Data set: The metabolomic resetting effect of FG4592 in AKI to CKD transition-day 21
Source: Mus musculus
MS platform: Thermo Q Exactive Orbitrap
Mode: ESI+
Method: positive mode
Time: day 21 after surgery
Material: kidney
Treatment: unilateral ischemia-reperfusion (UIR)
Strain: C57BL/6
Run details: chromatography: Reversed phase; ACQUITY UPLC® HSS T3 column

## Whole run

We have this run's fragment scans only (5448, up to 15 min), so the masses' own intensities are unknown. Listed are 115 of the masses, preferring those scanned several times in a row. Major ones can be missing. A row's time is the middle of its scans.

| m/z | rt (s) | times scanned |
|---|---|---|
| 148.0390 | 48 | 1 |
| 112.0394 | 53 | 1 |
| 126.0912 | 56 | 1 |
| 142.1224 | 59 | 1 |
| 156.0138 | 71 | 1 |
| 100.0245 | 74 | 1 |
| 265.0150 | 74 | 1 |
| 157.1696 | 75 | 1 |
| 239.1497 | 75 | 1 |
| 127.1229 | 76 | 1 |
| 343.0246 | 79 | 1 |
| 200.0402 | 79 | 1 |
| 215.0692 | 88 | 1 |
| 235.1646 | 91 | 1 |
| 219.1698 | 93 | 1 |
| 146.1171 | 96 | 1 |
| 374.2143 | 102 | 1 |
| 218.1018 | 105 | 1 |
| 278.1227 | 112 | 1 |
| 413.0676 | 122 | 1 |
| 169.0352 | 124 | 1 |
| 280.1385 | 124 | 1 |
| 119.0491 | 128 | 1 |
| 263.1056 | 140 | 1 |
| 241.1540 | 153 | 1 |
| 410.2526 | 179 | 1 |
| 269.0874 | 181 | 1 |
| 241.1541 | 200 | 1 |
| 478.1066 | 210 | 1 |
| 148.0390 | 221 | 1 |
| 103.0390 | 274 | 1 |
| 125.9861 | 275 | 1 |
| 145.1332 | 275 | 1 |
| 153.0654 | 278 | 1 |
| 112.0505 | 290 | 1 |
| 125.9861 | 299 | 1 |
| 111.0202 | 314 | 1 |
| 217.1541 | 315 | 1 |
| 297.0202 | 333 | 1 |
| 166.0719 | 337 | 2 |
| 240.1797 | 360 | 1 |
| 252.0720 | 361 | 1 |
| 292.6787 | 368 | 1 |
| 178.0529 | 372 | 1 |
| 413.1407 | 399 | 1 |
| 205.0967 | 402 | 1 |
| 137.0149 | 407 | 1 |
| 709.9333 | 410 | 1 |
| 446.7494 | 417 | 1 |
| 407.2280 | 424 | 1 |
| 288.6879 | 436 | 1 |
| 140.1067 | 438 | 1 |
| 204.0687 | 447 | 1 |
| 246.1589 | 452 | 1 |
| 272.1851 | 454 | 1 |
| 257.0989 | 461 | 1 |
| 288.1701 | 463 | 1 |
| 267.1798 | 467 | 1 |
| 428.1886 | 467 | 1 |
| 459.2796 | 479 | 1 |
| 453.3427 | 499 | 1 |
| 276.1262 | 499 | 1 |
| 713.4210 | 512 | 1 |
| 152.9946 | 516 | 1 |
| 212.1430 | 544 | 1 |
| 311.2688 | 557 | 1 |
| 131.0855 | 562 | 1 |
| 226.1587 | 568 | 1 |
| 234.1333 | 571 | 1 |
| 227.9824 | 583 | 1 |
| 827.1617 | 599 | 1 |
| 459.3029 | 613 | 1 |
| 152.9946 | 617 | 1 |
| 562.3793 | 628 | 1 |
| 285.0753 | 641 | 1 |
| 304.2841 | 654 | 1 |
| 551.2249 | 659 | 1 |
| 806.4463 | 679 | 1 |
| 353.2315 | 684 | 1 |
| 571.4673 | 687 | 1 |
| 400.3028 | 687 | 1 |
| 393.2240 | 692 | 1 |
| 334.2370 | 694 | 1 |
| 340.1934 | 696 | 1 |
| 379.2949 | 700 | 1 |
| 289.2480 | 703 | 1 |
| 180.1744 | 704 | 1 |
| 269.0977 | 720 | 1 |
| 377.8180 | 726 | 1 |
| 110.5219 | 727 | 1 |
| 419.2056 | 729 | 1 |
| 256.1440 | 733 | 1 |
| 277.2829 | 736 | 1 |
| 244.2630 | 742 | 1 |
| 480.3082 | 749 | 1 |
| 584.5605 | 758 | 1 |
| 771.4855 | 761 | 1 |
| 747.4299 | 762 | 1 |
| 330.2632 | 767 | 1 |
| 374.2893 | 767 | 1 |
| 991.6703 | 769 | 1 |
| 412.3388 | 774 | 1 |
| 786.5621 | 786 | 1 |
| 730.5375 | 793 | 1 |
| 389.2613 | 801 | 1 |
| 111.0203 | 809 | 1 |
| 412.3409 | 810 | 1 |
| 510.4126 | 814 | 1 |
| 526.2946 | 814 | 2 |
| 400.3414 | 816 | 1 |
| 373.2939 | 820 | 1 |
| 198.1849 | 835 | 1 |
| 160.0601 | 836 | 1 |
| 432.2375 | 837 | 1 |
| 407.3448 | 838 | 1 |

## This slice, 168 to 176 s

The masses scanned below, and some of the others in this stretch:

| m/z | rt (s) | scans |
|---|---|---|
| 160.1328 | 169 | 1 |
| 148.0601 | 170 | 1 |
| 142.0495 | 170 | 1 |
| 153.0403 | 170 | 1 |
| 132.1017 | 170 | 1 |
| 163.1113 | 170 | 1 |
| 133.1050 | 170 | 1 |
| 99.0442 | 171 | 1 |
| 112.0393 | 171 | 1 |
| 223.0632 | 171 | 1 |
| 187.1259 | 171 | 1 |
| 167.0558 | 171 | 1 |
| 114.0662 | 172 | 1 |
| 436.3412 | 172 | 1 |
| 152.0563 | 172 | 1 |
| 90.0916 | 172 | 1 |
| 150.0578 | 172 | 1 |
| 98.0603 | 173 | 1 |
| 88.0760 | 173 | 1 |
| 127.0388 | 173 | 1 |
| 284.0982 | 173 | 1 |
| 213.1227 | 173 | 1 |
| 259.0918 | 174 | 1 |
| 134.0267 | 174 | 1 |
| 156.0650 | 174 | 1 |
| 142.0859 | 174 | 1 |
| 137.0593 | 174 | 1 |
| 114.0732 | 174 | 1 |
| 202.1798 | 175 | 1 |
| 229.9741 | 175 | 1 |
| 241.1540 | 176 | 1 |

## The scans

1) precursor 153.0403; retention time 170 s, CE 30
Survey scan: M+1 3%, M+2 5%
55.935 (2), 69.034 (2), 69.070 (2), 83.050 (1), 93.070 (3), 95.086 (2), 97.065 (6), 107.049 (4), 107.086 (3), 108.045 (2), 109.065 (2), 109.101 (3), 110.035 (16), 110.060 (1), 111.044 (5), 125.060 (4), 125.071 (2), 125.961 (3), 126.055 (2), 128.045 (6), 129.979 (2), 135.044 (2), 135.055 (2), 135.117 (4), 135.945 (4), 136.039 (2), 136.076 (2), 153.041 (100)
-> Tentative composition C5H5N4O2+.

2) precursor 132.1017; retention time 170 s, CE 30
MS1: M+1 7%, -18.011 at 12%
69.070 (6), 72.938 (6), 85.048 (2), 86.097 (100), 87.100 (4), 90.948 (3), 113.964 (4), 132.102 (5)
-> [M+H]+ of C6H13NO2; a weak lead is Isoleucine, CCC(C)C(N)C(=O)O or something close to it. Class: Carboxylic acids and derivatives.
Peaks: 132.102: precursor | 86.097: C5H12N+ (CH2O2 lost) | 69.070: C5H9+ (CH5NO2 lost)

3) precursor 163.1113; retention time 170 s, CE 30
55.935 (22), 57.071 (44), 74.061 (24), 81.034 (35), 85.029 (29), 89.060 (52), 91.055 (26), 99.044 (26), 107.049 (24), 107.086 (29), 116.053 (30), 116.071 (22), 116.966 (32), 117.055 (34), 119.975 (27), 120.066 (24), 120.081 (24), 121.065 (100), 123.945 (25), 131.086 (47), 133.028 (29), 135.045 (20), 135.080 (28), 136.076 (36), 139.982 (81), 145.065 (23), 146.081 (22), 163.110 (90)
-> Losses from the precursor: CH4O to 131.086, C3H6 to 121.065. Small ions: 135.080 C9H11O+, 131.086 C10H11+, 121.065 C8H9O+, 120.081 C8H10N+, 107.086 C8H11+, 107.049 C7H7O+, 91.055 C7H7+, 81.034 C5H5O+, 57.071 C4H9+. Commonly read as 120.081 (phenylalanine immonium), 91.055 (benzyl or tropylium), though other structures fit. The spectrum may be mixed.

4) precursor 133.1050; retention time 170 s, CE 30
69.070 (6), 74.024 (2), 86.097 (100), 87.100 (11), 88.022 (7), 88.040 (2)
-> [M+H]+ of C6H13NO2; a weak lead is Leucine, CC(C)CC(N)C(=O)O or something close to it. Class: Carboxylic acids and derivatives. What was isolated is the M+1 isotope of that ion. The spectrum may be mixed.

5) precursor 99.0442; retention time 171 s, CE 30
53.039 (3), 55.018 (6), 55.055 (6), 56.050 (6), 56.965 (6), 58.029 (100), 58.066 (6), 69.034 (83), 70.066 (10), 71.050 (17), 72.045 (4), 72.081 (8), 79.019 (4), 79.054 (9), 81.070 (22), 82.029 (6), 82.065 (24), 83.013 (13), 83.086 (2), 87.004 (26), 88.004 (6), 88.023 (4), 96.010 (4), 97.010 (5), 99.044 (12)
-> Losses from the precursor: CH2O to 69.034. Small ions: 83.013 C4H3O2+, 71.050 C4H7O+, 69.034 C4H5O+, 58.029 C2H4NO+, 55.055 C4H7+, 55.018 C3H3O+. The spectrum may be mixed.

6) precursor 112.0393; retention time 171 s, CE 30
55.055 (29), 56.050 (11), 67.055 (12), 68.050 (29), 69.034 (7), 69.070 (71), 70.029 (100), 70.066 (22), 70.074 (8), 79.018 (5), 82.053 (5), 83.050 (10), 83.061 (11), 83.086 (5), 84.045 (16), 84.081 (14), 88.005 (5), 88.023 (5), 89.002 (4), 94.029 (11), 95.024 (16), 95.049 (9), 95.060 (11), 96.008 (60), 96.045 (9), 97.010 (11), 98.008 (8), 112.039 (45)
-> C5H6NO2+; most likely C5H5NO2 as [M+H]+. No structure assigned. The spectrum may be mixed.
Peaks: 112.039: precursor | 96.008: C4H2NO2+ (CH4 lost) | 94.029: C5H4NO+ (H2O lost) | 84.045: C4H6NO+ (CO lost) | 70.029: C3H4NO+ (C2H2O lost) | 69.034: C4H5O+ (HNCO lost) | 68.050: C4H6N+ (CO2 lost) | 56.050: C3H6N+ (C2O2 lost)

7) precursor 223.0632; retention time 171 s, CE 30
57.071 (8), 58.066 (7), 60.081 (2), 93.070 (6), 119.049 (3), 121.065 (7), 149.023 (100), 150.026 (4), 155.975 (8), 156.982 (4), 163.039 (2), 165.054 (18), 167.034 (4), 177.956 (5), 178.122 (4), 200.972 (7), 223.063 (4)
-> Small ions: 121.065 C8H9O+, 93.070 C7H9+, 58.066 C3H8N+, 57.071 C4H9+. The spectrum may be mixed.

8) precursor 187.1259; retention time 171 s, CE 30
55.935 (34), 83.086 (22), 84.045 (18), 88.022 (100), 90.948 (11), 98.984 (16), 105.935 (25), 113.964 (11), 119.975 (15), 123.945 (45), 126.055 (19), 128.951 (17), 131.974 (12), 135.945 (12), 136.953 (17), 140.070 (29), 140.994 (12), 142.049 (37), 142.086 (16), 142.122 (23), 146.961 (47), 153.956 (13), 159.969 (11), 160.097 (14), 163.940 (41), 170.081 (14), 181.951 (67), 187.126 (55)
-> Tentative composition C9H19N2S+. The call may need more than this one scan. Some main peaks are unassigned, so the spectrum may be mixed. The spectrum may be mixed.

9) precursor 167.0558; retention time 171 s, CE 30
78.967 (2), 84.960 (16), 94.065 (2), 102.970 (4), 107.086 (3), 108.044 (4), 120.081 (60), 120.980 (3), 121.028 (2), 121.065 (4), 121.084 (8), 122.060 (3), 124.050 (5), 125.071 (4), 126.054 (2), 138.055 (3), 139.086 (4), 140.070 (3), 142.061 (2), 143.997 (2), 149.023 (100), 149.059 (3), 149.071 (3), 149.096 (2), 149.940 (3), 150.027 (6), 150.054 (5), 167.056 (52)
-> C6H7N4O2+; most likely C6H6N4O2 as [M+H]+. No structure assigned. The spectrum may be mixed.
Chance of each structure for C6H6N4O2 [M+H]+: 9-Methylxanthine, Cn1cnc2c(=O)[nH]c(=O)[nH]c21, p=5% | 3-Methylxanthine, Cn1c(=O)[nH]c(=O)c2[nH]cnc21, p=5% | 7-methylxanthine, Cn1cnc2nc(O)nc(O)c21, p=4% | not listed, p=86%
Peaks: 167.056: precursor | 124.050: C5H6N3O+ (HNCO lost)

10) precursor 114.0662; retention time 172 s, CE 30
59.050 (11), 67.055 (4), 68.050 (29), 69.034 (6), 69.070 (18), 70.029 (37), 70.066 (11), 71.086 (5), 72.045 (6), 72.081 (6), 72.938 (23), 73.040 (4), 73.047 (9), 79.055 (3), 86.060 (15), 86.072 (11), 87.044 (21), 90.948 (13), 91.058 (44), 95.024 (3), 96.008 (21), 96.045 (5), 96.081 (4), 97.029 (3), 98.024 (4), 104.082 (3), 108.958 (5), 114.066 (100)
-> Tentative composition C4H8N3O+. The call may need more than this one scan. The spectrum may be mixed.

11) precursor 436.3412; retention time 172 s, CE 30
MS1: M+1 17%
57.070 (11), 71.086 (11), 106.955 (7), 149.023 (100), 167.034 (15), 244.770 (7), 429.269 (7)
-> C26H46NO4+; most likely C26H42O4 as [M+NH4]+. No structure assigned. Class: Benzene and substituted derivatives.
Chance of each structure for C26H42O4 [M+NH4]+: Dinonyl phthalate, CCCCCCCCCOC(=O)c1ccccc1C(=O)OCCCCCCCCC, p=11% | Octyl decyl phthalate, CCCCCCCCCCOC(=O)c1ccccc1C(=O)OCCCCCCCC, p=5% | 1-O-heptyl 2-O-undecyl benzene-1,2-dicarboxylate, CCCCCCCCCCCOC(=O)c1ccccc1C(=O)OCCCCCCC, p=4% | bis(2-ethylheptyl) benzene-1,2-dicarboxylate, CCCCCC(CC)COC(=O)c1ccccc1C(=O)OCC(CC)CCCCC, p=3% | not listed, p=77%
Peaks: 167.034: C8H7O4+ | 149.023: C8H5O3+ | 71.086: C5H11+ | 57.070: C4H9+

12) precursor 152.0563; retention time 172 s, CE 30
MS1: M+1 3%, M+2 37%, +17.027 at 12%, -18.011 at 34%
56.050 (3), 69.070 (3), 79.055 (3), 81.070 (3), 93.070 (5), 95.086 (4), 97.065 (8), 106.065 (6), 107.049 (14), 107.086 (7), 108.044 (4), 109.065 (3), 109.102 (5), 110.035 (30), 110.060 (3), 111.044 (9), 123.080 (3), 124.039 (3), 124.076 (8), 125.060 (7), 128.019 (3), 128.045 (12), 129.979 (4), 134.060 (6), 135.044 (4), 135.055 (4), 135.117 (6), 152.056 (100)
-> Tentative composition C5H6N5O+. This scan alone may not settle the call.

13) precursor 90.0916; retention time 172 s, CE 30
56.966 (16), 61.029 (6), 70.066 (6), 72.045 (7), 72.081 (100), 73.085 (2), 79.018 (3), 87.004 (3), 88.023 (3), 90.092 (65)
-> [M+H]+ of C4H11NO; best candidate, uncertain: Dimethylethanolamine, CN(C)CCO. Class: Organonitrogen compounds. The spectrum may be mixed.
Chance of each structure for C4H11NO [M+H]+: Dimethylethanolamine, CN(C)CCO, p=57% | not listed, p=43%
Peaks: 90.092: precursor | 72.081: C4H10N+ (H2O lost)

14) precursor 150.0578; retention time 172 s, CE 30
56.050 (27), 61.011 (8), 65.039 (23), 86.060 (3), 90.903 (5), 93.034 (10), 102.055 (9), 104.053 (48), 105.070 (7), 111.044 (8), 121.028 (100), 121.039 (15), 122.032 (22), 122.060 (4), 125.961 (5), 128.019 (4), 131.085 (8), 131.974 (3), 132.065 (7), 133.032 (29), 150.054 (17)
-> Losses from the precursor: CH2O2 to 104.053. Small ions: 102.055 C4H8NO2+. The spectrum may be mixed.

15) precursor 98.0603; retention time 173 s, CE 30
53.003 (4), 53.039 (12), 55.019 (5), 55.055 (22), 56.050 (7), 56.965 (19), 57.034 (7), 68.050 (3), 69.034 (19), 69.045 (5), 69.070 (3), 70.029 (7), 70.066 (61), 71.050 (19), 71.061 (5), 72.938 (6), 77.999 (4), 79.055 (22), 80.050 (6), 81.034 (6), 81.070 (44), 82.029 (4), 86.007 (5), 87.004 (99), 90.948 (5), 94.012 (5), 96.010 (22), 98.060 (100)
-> Tentative composition C5H8NO+. The call may need more than this one scan. The spectrum may be mixed.

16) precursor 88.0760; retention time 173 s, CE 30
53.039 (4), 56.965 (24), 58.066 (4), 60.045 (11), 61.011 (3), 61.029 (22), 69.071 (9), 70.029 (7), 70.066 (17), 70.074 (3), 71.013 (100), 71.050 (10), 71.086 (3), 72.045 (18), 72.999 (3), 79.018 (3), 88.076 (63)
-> Tentative composition C4H10NO+. The spectrum may be mixed.

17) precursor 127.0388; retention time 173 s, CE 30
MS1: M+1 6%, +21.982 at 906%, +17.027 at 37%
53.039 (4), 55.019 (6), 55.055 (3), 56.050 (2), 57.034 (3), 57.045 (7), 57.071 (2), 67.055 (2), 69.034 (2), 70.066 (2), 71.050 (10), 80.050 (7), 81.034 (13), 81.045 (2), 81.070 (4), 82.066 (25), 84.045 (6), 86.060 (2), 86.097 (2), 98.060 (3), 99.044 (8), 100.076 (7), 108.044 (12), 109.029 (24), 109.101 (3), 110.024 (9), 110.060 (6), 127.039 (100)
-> The ion is C6H7O3+.

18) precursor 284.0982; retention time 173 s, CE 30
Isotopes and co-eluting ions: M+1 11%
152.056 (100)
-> [M+H]+ of C10H13N5O5; a weak lead is Guanosine, Nc1nc2c(ncn2C2OC(CO)C(O)C2O)c(=O)[nH]1 or something close to it. Class: Purine nucleosides.
Chance of each structure for C10H13N5O5 [M+H]+: Guanosine, Nc1nc2c(ncn2C2OC(CO)C(O)C2O)c(=O)[nH]1, p=17% | Nc1c2ncn(C3OC(CO)C(O)C3O)c2nc[n+]1[O-], p=5% | Crotonoside, Nc1nc(O)nc2c1ncn2C1OC(CO)C(O)C1O, p=3% | not listed, p=75%
Peaks: 152.056: C5H6N5O+ (C5H8O4 lost)

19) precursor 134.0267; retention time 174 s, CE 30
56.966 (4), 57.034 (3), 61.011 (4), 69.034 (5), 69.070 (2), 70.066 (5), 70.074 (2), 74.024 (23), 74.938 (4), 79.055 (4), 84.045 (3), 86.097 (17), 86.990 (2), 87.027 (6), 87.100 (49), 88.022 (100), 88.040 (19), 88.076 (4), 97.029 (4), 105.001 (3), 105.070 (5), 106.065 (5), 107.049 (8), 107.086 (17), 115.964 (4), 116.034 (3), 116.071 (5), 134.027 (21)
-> C4H8NO2S+; most likely C4H7NO2S as [M+H]+. No structure assigned.
Chance of each structure for C4H7NO2S [M+H]+: Thiazolidine-4-carboxylic acid, O=C(O)C1CSCN1, p=49% | 2-amino-4-sulfanylidenebutanoic acid, NC(CC=S)C(=O)O, p=5% | 3,4-dihydro-2H-1,3-thiazole-1-carboxylic acid, O=C(O)S1=CCNC1, p=3% | not listed, p=43%
Peaks: 134.027: precursor | 88.040: C3H6NO2+ (CH2S lost) | 88.022: C3H6NS+ (CH2O2 lost) | 74.024: C2H4NO2+ (C2H4S lost) | 70.066: C4H8N+ (O2S lost) | 69.034: C4H5O+ (H3NOS lost) | 61.011: C2H5S+ (C2H3NO2 lost)

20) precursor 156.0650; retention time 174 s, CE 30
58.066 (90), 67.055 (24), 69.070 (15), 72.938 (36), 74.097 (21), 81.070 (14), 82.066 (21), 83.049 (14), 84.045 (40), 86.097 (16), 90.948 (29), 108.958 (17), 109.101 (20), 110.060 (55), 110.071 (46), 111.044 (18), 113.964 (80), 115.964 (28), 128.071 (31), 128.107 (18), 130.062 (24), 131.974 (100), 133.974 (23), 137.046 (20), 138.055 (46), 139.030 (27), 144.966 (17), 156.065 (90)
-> Tentative composition C7H10NO3+. The call may need more than this one scan. The spectrum may be mixed.

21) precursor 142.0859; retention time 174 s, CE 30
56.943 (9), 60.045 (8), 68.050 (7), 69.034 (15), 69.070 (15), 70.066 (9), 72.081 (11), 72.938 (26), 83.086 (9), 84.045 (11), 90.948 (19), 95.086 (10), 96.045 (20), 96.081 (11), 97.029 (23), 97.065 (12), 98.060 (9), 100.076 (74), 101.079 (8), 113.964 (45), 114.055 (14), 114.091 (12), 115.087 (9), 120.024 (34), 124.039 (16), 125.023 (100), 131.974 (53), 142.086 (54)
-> The ion is C7H12NO2+. The spectrum may be mixed.

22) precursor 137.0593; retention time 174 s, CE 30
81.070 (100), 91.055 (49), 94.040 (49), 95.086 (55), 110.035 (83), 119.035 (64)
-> C8H9O2+; most likely C8H8O2 as [M+H]+. No structure assigned. The spectrum may be mixed.

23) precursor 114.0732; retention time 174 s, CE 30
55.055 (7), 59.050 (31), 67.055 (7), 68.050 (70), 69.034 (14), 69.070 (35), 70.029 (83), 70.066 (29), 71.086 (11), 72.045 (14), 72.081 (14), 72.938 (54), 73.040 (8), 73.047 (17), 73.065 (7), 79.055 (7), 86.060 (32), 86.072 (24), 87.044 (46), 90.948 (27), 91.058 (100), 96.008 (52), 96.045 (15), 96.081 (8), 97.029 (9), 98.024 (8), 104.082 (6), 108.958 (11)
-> Not annotated. The spectrum may be mixed.

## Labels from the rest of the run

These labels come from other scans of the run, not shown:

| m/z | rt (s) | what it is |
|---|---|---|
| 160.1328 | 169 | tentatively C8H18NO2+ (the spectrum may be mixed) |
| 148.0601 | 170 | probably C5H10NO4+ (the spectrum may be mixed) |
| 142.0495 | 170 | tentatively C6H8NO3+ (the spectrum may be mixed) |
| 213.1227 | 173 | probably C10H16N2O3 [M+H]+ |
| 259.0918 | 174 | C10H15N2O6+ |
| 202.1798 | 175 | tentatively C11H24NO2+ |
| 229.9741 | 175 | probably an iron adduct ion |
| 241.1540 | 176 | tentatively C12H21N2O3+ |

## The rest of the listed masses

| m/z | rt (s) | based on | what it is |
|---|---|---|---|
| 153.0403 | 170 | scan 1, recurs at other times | tentatively C5H5N4O2+ (perhaps background, or a peak's tail) |
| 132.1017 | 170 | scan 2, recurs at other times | tentatively Isoleucine or an isomer, C6H13NO2 [M+H]+ (perhaps background, or a peak's tail) |
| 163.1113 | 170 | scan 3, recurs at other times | no label (perhaps background, or a peak's tail) |
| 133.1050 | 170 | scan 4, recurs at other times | perhaps an isotope peak of C6H14NO2+ (perhaps background, or a peak's tail) |
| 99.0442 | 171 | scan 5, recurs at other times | no label (perhaps background, or a peak's tail) |
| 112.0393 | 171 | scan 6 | probably C5H5NO2 [M+H]+ (the spectrum may be mixed) |
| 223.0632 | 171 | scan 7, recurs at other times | no label (perhaps background, or a peak's tail) |
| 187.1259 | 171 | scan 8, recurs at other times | tentatively C9H19N2S+ (the spectrum may be mixed) (perhaps background, or a peak's tail) |
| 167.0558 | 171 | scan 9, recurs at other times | probably C6H6N4O2 [M+H]+ (the spectrum may be mixed) (perhaps background, or a peak's tail) |
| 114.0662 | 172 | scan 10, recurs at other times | tentatively C4H8N3O+ (the spectrum may be mixed) (perhaps background, or a peak's tail) |
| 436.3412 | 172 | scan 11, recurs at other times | probably C26H42O4 [M+NH4]+ (perhaps background, or a peak's tail) |
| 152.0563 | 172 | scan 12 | tentatively C5H6N5O+ |
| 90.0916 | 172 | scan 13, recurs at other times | tentatively Dimethylethanolamine, C4H11NO [M+H]+ (the spectrum may be mixed) (perhaps background, or a peak's tail) |
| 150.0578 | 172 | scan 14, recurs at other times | no label (perhaps background, or a peak's tail) |
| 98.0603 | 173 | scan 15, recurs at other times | tentatively C5H8NO+ (the spectrum may be mixed) (perhaps background, or a peak's tail) |
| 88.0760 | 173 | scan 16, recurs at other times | tentatively C4H10NO+ (the spectrum may be mixed) (perhaps background, or a peak's tail) |
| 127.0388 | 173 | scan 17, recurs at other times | probably C6H7O3+ (perhaps background, or a peak's tail) |
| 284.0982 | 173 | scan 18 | tentatively Guanosine or an isomer, C10H13N5O5 [M+H]+ |
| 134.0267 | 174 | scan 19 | probably C4H7NO2S [M+H]+ |
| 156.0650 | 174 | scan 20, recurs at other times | tentatively C7H10NO3+ (the spectrum may be mixed) (perhaps background, or a peak's tail) |
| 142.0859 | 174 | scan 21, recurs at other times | probably C7H12NO2+ (the spectrum may be mixed) (perhaps background, or a peak's tail) |
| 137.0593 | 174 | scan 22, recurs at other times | probably C8H8O2 [M+H]+ (the spectrum may be mixed) (perhaps background, or a peak's tail) |
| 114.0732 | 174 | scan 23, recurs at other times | no label (perhaps background, or a peak's tail) |